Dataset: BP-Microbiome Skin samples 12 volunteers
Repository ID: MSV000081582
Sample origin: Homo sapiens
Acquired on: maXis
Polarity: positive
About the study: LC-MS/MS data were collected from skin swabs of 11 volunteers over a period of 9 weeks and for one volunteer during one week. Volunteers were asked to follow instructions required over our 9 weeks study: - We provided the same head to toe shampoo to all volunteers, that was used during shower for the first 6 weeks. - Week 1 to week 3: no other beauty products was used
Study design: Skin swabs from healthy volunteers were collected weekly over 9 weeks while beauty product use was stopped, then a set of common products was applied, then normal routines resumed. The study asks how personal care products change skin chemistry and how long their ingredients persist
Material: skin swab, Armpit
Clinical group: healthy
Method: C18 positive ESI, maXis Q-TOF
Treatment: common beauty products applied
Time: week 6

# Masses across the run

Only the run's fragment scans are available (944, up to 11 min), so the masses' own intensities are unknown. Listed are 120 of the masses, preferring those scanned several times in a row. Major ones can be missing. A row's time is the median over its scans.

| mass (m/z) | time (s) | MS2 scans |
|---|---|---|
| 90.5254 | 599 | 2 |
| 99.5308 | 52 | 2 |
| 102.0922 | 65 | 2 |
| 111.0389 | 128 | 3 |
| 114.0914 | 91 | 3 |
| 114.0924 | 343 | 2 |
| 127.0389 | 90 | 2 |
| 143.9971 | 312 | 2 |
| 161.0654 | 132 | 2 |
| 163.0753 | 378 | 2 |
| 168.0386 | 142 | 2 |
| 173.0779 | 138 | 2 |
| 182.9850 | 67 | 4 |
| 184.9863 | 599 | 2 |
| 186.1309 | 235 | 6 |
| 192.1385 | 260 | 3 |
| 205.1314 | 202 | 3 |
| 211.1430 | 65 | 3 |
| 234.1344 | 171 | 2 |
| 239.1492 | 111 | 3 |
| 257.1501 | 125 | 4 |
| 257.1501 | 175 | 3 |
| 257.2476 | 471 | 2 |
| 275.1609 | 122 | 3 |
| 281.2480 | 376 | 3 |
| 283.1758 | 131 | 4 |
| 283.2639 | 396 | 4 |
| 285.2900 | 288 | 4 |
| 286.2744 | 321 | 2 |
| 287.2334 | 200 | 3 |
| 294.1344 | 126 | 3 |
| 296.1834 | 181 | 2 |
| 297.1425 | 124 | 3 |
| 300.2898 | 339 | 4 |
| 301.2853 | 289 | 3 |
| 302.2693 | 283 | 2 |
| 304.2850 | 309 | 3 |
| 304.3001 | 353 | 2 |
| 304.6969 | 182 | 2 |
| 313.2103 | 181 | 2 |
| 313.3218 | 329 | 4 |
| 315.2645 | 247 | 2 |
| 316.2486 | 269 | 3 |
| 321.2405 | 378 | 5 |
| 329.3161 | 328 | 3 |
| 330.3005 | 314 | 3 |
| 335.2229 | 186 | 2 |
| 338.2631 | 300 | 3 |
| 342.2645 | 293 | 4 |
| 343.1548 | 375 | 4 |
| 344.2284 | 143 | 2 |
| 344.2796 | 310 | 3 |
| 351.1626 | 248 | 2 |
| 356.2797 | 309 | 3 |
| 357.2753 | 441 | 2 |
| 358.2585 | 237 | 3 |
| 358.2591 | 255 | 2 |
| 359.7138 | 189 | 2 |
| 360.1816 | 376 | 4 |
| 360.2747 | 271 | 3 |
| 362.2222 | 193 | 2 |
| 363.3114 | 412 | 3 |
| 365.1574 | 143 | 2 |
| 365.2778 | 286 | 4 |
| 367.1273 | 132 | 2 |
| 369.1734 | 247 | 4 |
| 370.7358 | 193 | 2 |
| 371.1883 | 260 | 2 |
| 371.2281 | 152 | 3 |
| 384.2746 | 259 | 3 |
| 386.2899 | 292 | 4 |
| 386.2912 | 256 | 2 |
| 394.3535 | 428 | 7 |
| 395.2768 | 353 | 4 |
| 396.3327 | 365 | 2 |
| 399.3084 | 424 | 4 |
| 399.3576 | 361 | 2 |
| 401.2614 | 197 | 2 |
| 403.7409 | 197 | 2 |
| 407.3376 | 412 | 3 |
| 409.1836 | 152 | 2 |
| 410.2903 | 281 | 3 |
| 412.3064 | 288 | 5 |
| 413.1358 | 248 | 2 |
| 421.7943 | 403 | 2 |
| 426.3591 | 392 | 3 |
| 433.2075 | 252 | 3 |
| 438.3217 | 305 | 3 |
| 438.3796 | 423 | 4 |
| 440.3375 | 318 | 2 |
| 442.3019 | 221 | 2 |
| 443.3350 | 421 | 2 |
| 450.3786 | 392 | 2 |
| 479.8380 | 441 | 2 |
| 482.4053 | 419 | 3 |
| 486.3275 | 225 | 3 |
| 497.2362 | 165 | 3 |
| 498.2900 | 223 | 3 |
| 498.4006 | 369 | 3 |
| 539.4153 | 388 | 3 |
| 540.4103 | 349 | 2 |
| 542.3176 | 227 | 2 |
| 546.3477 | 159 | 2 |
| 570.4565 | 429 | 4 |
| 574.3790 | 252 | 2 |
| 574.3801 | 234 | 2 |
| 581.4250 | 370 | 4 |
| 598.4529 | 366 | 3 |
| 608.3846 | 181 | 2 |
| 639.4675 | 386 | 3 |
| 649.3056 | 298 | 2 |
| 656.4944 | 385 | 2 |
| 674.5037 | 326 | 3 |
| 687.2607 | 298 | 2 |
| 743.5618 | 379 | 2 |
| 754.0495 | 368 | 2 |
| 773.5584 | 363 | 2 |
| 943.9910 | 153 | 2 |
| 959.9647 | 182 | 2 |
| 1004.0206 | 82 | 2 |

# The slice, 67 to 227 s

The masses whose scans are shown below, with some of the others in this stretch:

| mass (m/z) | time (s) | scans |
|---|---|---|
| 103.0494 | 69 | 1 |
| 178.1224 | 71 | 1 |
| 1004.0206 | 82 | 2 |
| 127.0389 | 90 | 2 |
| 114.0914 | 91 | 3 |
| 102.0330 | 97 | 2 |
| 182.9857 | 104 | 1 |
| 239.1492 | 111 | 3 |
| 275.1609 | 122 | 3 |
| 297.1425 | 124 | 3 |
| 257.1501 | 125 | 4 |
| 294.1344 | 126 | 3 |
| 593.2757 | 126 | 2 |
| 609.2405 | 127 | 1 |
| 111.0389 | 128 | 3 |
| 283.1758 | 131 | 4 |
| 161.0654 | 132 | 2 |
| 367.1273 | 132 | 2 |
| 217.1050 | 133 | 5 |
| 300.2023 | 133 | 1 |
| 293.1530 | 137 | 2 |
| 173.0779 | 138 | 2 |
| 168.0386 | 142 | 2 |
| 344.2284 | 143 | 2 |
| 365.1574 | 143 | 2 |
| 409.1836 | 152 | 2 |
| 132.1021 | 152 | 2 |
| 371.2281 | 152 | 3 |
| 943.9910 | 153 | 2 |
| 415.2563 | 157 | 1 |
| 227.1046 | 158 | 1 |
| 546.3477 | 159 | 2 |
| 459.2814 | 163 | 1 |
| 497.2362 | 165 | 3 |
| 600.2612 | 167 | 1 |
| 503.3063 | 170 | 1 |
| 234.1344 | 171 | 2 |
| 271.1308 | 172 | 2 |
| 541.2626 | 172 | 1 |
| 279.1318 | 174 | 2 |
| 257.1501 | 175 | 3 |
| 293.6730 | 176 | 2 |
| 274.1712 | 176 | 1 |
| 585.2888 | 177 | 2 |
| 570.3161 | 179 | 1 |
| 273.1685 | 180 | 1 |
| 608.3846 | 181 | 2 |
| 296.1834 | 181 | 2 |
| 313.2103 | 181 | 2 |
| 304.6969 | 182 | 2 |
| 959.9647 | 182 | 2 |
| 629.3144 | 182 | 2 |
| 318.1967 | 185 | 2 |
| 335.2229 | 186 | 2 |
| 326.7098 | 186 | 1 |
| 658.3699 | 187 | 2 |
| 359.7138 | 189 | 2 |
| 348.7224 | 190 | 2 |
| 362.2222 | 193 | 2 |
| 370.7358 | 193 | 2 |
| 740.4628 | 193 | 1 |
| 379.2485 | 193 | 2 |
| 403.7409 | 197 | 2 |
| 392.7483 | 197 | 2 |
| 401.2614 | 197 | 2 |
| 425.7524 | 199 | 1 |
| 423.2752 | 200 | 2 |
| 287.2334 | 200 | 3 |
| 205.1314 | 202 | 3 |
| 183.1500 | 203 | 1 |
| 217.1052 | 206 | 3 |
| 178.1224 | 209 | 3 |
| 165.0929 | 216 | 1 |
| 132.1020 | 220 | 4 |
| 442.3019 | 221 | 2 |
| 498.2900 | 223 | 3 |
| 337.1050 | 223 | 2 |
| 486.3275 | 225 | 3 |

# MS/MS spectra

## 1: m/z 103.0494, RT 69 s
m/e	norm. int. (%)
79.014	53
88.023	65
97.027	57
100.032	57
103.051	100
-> Best ion formula, uncertain: C3H7N2O2+. This scan alone may not settle the call. Much of the strong signal is not assigned to this ion.

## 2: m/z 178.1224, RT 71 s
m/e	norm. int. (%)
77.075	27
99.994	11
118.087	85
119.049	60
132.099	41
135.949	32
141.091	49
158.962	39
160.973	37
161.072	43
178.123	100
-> Ion formula C11H16NO+; adduct and structure open. This scan alone may not settle the call. Much of the strong signal is not assigned to this ion.

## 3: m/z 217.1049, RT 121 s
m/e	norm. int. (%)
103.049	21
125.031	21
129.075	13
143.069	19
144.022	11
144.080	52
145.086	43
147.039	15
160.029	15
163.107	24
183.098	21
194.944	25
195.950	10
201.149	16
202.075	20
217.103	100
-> Low-mass fragments fit 163.107 C6H15N2O3+.

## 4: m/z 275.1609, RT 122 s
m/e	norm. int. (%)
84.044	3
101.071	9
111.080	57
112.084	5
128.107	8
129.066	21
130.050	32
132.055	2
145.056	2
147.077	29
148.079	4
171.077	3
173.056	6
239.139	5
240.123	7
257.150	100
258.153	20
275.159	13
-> Ion C12H23N2O5+, likely [M+H]+ of C12H22N2O5; structure open. Likely class: Carboxylic acids and derivatives.
Peaks: 275.159: C12H23N2O5+ (precursor); 257.150: C12H21N2O4+ (H2O lost); 240.123: C12H18NO4+ (H2O + NH3 lost); 239.139: C12H19N2O3+ (2 H2O lost); 173.056: C6H9N2O4+ (C6H14O lost); 147.077: C5H11N2O3+ (C7H12O2 lost); 130.050: C5H8NO3+ (C7H15NO2 lost); 129.066: C5H9N2O2+ (C7H14O3 lost); 128.107: C7H14NO+ (C5H9NO4 lost); 111.080: C7H11O+ (C5H12N2O4 lost); 101.071: C4H9N2O+ (C8H14O4 lost)

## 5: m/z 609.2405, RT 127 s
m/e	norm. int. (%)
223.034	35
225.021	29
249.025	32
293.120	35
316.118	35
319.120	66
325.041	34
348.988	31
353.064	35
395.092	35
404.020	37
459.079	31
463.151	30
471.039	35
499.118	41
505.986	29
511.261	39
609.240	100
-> C33H35F2N2O7+ fits the precursor's mass; [M+H]+ of C33H34F2N2O7. Structure not assigned.
Peaks: 609.240: C33H35F2N2O7+ (precursor); 511.261: C32H35N2O4+ (CF2O3 lost)

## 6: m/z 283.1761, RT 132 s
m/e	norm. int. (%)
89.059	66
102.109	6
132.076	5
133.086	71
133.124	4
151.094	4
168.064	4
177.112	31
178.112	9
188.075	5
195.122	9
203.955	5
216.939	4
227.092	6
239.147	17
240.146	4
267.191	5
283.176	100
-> Hexaethylene glycol, OCCOCCOCCOCCOCCOCCO; C12H26O7, [M+H]+. No standard was run.
Peaks: 283.176: C12H27O7+ (precursor); 239.147: C10H23O6+ (C2H4O lost); 195.122: C8H19O5+ (C4H8O2 lost); 177.112: C8H17O4+ (C4H10O3 lost); 133.086: C6H13O3+ (C6H14O4 lost); 89.059: C4H9O2+ (C8H18O5 lost)
Ranked candidates for C12H26O7 [M+H]+: Hexaethylene glycol, OCCOCCOCCOCCOCCOCCO, p=0.91; something else, p=0.09

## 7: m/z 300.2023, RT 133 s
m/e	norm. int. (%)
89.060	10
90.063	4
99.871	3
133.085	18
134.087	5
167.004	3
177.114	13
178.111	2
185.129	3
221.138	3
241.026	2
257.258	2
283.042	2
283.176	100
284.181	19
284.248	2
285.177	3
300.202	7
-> Comes out with scan 6, and together they fit one molecule, C12H26O7, as [M+H]+ there and [M+NH4]+ here. That would make the ion C12H30NO7+.
Peaks: 300.202: C12H30NO7+ (precursor); 283.176: C12H27O7+ (NH3 lost); 133.085: C6H13O3+; 89.060: C4H9O2+

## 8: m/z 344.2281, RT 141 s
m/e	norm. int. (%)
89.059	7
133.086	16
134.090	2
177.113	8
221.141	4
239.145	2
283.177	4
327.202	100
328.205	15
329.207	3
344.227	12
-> heptaethylene glycol, OCCOCCOCCOCCOCCOCCOCCO; C14H30O8, [M+NH4]+. No standard was run.
Peaks: 344.227: C14H34NO8+ (precursor); 327.202: C14H31O8+ (NH3 lost); 283.177: C12H27O7+ (C2H7NO lost); 177.113: C8H17O4+; 133.086: C6H13O3+; 89.059: C4H9O2+
Ranked candidates for C14H30O8 [M+NH4]+: heptaethylene glycol, OCCOCCOCCOCCOCCOCCOCCO, p=0.95; something else, p=0.05

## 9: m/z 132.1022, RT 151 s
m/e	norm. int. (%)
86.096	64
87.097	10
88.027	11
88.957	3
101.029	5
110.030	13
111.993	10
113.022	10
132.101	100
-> Ion C6H14NO2+, likely [M+H]+ of C6H13NO2; structure open.
Peaks: 132.101: C6H14NO2+ (precursor); 86.096: C5H12N+ (CH2O2 lost)
Ranked candidates for C6H13NO2 [M+H]+: Leucine, CC(C)CC(N)C(=O)O, p=0.34; Isoleucine, CCC(C)C(N)C(=O)O, p=0.04; something else, p=0.62

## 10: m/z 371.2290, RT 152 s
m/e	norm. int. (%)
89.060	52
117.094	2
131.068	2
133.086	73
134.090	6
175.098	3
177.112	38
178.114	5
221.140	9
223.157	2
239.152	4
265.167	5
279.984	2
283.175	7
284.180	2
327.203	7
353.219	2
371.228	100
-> Ion formula C16H35O9+; adduct and structure open.
Peaks: 371.228: C16H35O9+ (precursor); 327.203: C14H31O8+ (C2H4O lost); 283.175: C12H27O7+ (C4H8O2 lost); 221.140: C10H21O5+ (C6H14O4 lost); 177.112: C8H17O4+ (C8H18O5 lost); 133.086: C6H13O3+; 89.060: C4H9O2+

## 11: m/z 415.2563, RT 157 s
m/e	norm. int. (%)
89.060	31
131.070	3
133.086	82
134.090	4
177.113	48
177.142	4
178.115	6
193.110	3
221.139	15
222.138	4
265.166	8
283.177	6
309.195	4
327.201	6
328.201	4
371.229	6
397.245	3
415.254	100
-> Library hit: Nonaethylene glycol; C18H38O10; [M+H]+; OCCOCCOCCOCCOCCOCCOCCOCCOCCO. No standard was run, so an isomer is possible.
Peaks: 415.254: C18H39O10+ (precursor); 397.245: C18H37O9+ (H2O lost); 371.229: C16H35O9+ (C2H4O lost); 327.201: C14H31O8+ (C4H8O2 lost); 283.177: C12H27O7+ (C6H12O3 lost); 265.166: C12H25O6+ (C6H14O4 lost); 221.139: C10H21O5+ (C8H18O5 lost); 177.113: C8H17O4+; 133.086: C6H13O3+; 131.070: C6H11O3+; 89.060: C4H9O2+

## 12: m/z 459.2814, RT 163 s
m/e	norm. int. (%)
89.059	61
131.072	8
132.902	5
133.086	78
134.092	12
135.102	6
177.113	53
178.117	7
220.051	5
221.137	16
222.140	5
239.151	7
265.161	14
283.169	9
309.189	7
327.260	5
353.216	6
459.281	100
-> [M+H]+ of C20H42O11. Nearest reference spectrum decaethylene glycol, OCCOCCOCCOCCOCCOCCOCCOCCOCCOCCO; the fit is partial, so an isomer is as likely.
Peaks: 459.281: C20H43O11+ (precursor); 353.216: C16H33O8+ (C4H10O3 lost); 309.189: C14H29O7+ (C6H14O4 lost); 221.137: C10H21O5+; 177.113: C8H17O4+; 135.102: C6H15O3+; 133.086: C6H13O3+; 89.059: C4H9O2+

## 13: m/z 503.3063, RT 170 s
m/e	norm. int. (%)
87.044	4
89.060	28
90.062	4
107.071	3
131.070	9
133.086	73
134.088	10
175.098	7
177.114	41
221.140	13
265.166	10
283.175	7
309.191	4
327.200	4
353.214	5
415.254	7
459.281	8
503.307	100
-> undecaethylene glycol, OCCOCCOCCOCCOCCOCCOCCOCCOCCOCCOCCO; C22H46O12, [M+H]+. No standard was run.
Peaks: 503.307: C22H47O12+ (precursor); 459.281: C20H43O11+ (C2H4O lost); 415.254: C18H39O10+ (C4H8O2 lost); 353.214: C16H33O8+ (C6H14O4 lost); 327.200: C14H31O8+ (C8H16O4 lost); 309.191: C14H29O7+ (C8H18O5 lost); 283.175: C12H27O7+; 265.166: C12H25O6+; 221.140: C10H21O5+; 133.086: C6H13O3+; 131.070: C6H11O3+; 107.071: C4H11O3+; 89.060: C4H9O2+; 87.044: C4H7O2+
Ranked candidates for C22H46O12 [M+H]+: undecaethylene glycol, OCCOCCOCCOCCOCCOCCOCCOCCOCCOCCOCCO, p=0.94; something else, p=0.06

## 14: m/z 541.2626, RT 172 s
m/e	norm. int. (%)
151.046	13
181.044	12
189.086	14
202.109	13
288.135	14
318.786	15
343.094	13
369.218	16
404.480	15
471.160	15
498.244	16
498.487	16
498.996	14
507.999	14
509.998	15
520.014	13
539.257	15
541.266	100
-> Elutes with scan 13, and together they fit one molecule, C22H46O12, as [M+H]+ there and [M+K]+ here. That would make the ion C22H46KO12+.

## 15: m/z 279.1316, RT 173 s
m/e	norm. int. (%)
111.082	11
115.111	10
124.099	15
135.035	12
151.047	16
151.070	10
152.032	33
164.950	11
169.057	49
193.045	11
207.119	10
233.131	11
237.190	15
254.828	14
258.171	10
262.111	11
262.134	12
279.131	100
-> Ion C12H20N2NaO4+, likely [M+Na]+ of C12H20N2O4; structure open. Likely class: Carboxylic acids and derivatives. This ion alone may not settle the call.
Peaks: 279.131: C12H20N2NaO4+ (precursor); 193.045: C8H10NaO4+ (C4H10N2 lost); 169.057: C5H10N2NaO3+ (C7H10O lost); 152.032: C5H7NNaO3+ (C7H13NO lost); 151.070: C4H11N2O4+ (C8H9Na lost); 151.047: C5H8N2NaO2+ (C7H12O2 lost); 115.111: C7H15O+ (C5H5N2NaO3 lost)

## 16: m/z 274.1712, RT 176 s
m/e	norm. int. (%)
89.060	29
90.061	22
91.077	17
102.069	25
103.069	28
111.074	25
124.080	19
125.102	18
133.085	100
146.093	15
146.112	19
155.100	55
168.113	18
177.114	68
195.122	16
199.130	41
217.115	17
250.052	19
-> Not annotated.

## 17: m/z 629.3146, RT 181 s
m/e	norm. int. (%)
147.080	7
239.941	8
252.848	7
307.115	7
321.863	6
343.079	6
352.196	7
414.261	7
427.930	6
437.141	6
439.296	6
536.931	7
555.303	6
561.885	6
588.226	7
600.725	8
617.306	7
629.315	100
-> Best ion formula, uncertain: C26H54KO14+. This ion alone may not settle the call.

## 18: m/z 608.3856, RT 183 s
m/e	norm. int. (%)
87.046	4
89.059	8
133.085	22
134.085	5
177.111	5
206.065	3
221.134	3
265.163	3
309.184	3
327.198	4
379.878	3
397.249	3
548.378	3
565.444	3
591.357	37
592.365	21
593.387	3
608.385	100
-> HO-PEG13-OH, OCCOCCOCCOCCOCCOCCOCCOCCOCCOCCOCCOCCOCCO; C26H54O14, [M+NH4]+. No standard was run.
Peaks: 608.385: C26H58NO14+ (precursor); 591.357: C26H55O14+ (NH3 lost); 309.184: C21H25O2+; 265.163: C12H25O6+; 221.134: C17H17+; 206.065: C7H12NO6+; 177.111: C8H17O4+; 133.085: C6H13O3+; 89.059: C4H9O2+
Ranked candidates for C26H54O14 [M+NH4]+: HO-PEG13-OH, OCCOCCOCCOCCOCCOCCOCCOCCOCCOCCOCCOCCOCCO, p=1.00; something else, p=0.00

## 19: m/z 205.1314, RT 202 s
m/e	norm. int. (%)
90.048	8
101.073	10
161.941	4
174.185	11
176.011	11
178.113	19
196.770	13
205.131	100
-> Best ion formula, uncertain: C10H18N2NaO+. This scan alone may not settle the call.

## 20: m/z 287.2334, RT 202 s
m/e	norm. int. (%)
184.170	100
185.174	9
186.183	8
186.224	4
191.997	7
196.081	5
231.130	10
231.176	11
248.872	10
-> Ion C15H31N2O3+, likely [M+H]+ of C15H30N2O3; structure open. This scan alone may not settle the call.
Peaks: 184.170: C11H22NO+ (C4H9NO2 lost)
Ranked candidates for C15H30N2O3 [M+H]+: carboxymethyl-dimethyl-[3-(octanoylamino)propyl]azanium, CCCCCCCC(=O)NCCC[N+](C)(C)CC(=O)[O-], p=0.32; something else, p=0.68

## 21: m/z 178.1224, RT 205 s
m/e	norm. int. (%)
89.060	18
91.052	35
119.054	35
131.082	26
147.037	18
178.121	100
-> Ion formula C11H16NO+; adduct and structure open.

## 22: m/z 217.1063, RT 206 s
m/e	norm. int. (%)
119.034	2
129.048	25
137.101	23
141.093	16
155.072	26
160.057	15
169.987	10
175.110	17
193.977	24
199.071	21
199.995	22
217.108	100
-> Best ion formula, uncertain: C10H17O5+. May be an in-source fragment. Much of the strong signal is not assigned to this ion.

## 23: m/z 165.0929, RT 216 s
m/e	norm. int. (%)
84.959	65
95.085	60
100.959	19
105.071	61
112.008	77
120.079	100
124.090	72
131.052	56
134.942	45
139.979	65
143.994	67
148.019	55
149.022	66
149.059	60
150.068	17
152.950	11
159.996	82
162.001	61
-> Losses from the precursor: C2H4O2 to 105.071. Low-mass fragments fit 105.071 C8H9+.

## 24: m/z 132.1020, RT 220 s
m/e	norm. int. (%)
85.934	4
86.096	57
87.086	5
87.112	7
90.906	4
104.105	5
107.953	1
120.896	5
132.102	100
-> Ion C6H14NO2+, likely [M+H]+ of C6H13NO2; structure open. Likely class: Carboxylic acids and derivatives.
Peaks: 132.102: C6H14NO2+ (precursor); 86.096: C5H12N+ (CH2O2 lost)
Ranked candidates for C6H13NO2 [M+H]+: Isoleucine, CCC(C)C(N)C(=O)O, p=0.18; Leucine, CC(C)CC(N)C(=O)O, p=0.05; something else, p=0.77

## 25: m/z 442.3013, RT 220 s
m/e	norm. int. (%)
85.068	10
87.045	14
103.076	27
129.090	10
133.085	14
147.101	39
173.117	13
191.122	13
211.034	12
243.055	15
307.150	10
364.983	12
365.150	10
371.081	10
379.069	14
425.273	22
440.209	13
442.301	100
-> Losses from the precursor: NH3 to 425.273. Low-mass fragments fit 87.045 C4H7O2+. Ranked ion formulas (unconfirmed): C20H44NO9+ 0.44.

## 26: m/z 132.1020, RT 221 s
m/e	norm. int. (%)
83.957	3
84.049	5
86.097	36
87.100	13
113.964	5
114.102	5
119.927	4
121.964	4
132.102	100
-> Tentatively Leucine, CC(C)CC(N)C(=O)O or a related isomer (C6H13NO2, [M+H]+). This scan alone may not settle the call.
Peaks: 132.102: C6H14NO2+ (precursor); 86.097: C5H12N+ (CH2O2 lost)

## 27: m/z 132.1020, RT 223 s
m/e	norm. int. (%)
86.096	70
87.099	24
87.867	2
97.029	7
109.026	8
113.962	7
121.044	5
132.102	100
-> Tentatively Leucine, CC(C)CC(N)C(=O)O or a related isomer (C6H13NO2, [M+H]+). Likely class: Carboxylic acids and derivatives. This scan alone may not settle the call.
Peaks: 132.102: C6H14NO2+ (precursor); 86.096: C5H12N+ (CH2O2 lost)

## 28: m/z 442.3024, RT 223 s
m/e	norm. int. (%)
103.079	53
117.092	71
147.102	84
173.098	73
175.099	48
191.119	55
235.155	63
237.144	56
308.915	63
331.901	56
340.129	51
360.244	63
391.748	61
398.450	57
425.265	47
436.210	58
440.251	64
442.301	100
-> Best ion formula, uncertain: C20H44NO9+. The call may need more than this one scan. Much of the strong signal is not assigned to this ion.

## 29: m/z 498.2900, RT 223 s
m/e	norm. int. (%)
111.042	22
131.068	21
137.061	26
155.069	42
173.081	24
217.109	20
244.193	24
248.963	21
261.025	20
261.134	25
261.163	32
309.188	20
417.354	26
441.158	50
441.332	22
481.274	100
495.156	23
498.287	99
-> Ion formula C22H44NO11+; adduct and structure open. This scan alone may not settle the call. Much of the strong signal is not assigned to this ion.

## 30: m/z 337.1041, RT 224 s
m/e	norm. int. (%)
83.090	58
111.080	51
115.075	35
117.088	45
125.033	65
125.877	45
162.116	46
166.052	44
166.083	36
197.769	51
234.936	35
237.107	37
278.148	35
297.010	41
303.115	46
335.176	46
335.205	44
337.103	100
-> Best ion formula, uncertain: C18H18NaO5+. This ion alone may not settle the call. Much of the strong signal is not assigned to this ion.

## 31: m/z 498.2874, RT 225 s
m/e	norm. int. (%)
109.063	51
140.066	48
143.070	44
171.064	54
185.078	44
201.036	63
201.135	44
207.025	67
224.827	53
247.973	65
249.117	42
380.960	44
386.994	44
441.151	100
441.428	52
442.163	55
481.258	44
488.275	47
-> Best ion formula, uncertain: C22H44NO11+. This scan alone may not settle the call. Much of the strong signal is not assigned to this ion.

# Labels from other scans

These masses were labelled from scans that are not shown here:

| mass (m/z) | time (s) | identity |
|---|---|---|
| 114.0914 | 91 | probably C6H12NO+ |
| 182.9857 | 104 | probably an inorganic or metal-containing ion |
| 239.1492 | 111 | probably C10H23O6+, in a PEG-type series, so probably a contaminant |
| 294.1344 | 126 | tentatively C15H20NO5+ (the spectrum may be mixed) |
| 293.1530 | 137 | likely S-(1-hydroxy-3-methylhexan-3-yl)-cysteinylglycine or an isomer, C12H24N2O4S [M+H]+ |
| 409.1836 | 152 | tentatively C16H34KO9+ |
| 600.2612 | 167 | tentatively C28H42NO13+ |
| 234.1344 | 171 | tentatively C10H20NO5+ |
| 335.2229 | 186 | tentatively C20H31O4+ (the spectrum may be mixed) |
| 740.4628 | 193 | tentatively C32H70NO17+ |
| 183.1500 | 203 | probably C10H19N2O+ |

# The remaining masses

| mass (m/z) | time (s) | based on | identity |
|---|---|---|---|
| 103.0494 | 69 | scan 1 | tentatively C3H7N2O2+ (the spectrum may be mixed) |
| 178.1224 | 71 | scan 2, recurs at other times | probably C11H16NO+ (the spectrum may be mixed) (perhaps background, or a peak's tail) |
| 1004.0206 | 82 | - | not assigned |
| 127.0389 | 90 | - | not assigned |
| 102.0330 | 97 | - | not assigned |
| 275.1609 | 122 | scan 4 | probably C12H22N2O5 [M+H]+ |
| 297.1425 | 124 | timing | probably [M+Na]+ of the molecule that gives 275.1609 (C12H22N2O5) |
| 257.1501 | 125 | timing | probably [M+H-H2O]+ of the molecule that gives 275.1609 (C12H22N2O5) |
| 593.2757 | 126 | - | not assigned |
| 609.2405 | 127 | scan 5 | probably C33H34F2N2O7 [M+H]+ |
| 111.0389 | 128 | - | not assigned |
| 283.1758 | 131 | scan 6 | Hexaethylene glycol, C12H26O7 [M+H]+, usually a lab contaminant |
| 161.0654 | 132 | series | likely an ethoxylated polymer, one of a series with steps of C2H4O |
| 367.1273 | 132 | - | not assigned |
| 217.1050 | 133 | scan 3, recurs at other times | not assigned (perhaps background, or a peak's tail) |
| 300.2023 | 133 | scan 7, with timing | probably [M+NH4]+ of the molecule that gives 283.1758 (Hexaethylene glycol), usually a lab contaminant |
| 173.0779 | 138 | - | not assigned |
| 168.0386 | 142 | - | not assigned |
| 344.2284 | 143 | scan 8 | heptaethylene glycol, C14H30O8 [M+NH4]+, usually a lab contaminant |
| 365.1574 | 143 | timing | probably [M+K]+ of the molecule that gives 344.2284 (heptaethylene glycol), usually a lab contaminant |
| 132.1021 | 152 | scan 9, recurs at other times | probably C6H13NO2 [M+H]+ (perhaps background, or a peak's tail) |
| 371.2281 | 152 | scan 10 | C16H35O9+, in a PEG-type series, so probably a contaminant |
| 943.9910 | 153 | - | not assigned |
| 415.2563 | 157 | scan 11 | putatively Nonaethylene glycol, C18H38O10 [M+H]+, usually a lab contaminant |
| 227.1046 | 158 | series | likely an ethoxylated polymer, one of a series with steps of C2H4O |
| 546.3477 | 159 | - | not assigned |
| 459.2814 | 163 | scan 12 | tentatively decaethylene glycol or an isomer, C20H42O11 [M+H]+, usually a lab contaminant |
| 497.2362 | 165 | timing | probably [M+K]+ of the molecule that gives 459.2814 (tentatively decaethylene glycol or an isomer), usually a lab contaminant |
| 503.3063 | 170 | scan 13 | undecaethylene glycol, C22H46O12 [M+H]+, usually a lab contaminant |
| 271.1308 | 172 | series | likely an ethoxylated polymer, one of a series with steps of C2H4O |
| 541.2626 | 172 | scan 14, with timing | probably [M+K]+ of the molecule that gives 503.3063 (undecaethylene glycol), usually a lab contaminant |
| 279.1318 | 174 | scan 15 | probably C12H20N2O4 [M+Na]+ |
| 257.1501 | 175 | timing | probably [M+H]+ of the molecule that gives 279.1318 (C12H20N2O4) |
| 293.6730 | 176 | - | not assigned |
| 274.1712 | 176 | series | likely an ethoxylated polymer, one of a series with steps of C2H4O |
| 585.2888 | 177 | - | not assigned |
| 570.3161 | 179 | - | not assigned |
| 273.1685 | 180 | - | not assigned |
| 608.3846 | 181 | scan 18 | HO-PEG13-OH, C26H54O14 [M+NH4]+, usually a lab contaminant |
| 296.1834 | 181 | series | likely an ethoxylated polymer, one of a series with steps of C2H4O |
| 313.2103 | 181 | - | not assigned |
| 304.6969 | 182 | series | likely an ethoxylated polymer, one of a series with steps of C2H4O |
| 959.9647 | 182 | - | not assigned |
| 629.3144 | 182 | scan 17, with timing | probably [M+K]+ of the molecule that gives 608.3846 (HO-PEG13-OH), usually a lab contaminant |
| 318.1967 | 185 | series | likely an ethoxylated polymer, one of a series with steps of C2H4O |
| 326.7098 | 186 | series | likely an ethoxylated polymer, one of a series with steps of C2H4O |
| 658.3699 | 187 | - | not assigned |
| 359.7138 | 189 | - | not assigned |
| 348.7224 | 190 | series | likely an ethoxylated polymer, one of a series with steps of C2H4O |
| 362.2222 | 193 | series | likely an ethoxylated polymer, one of a series with steps of C2H4O |
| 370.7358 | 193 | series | likely an ethoxylated polymer, one of a series with steps of C2H4O |
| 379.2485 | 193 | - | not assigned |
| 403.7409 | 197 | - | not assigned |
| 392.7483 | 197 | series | likely an ethoxylated polymer, one of a series with steps of C2H4O |
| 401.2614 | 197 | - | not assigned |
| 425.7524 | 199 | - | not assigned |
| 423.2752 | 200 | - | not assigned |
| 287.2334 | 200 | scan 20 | probably C15H30N2O3 [M+H]+ |
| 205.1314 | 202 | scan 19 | tentatively C10H18N2NaO+ |
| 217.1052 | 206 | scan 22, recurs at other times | tentatively C10H17O5+ (the spectrum may be mixed) (perhaps background, or a peak's tail) |
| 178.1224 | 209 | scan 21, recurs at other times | probably C11H16NO+ (perhaps background, or a peak's tail) |
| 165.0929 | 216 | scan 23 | not assigned |
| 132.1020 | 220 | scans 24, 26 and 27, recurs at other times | tentatively Leucine or an isomer, C6H13NO2 [M+H]+ (perhaps background, or a peak's tail) |
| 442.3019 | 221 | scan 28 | tentatively C20H44NO9+ (the spectrum may be mixed), in a PEG-type series, so probably a contaminant |
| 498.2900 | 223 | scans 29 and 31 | probably C22H44NO11+ (the spectrum may be mixed) |
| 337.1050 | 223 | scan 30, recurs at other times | tentatively C18H18NaO5+ (the spectrum may be mixed) (perhaps background, or a peak's tail) |
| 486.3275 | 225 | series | likely an ethoxylated polymer, one of a series with steps of C2H4O |

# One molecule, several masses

- At 122 s, 3 masses probably come from one molecule, C12H22N2O5: 275.1609 [M+H]+, 297.1425 [M+Na]+ and 257.1501 [M+H-H2O]+.
- At 131 s, 2 masses probably come from one molecule, Hexaethylene glycol (C12H26O7), usually a lab contaminant: 283.1758 [M+H]+ and 300.2023 [M+NH4]+.
- At 143 s, 2 masses probably come from one molecule, heptaethylene glycol (C14H30O8), usually a lab contaminant: 344.2284 [M+NH4]+ and 365.1574 [M+K]+.
- At 163 s, 2 masses probably come from one molecule, tentatively decaethylene glycol or an isomer (C20H42O11), usually a lab contaminant: 459.2814 [M+H]+ and 497.2362 [M+K]+.
- At 170 s, 2 masses probably come from one molecule, undecaethylene glycol (C22H46O12), usually a lab contaminant: 503.3063 [M+H]+ and 541.2626 [M+K]+.
- At 174 s, 2 masses probably come from one molecule, C12H20N2O4: 279.1318 [M+Na]+ and 257.1501 [M+H]+.
- At 181 s, 2 masses probably come from one molecule, HO-PEG13-OH (C26H54O14), usually a lab contaminant: 608.3846 [M+NH4]+ and 629.3144 [M+K]+.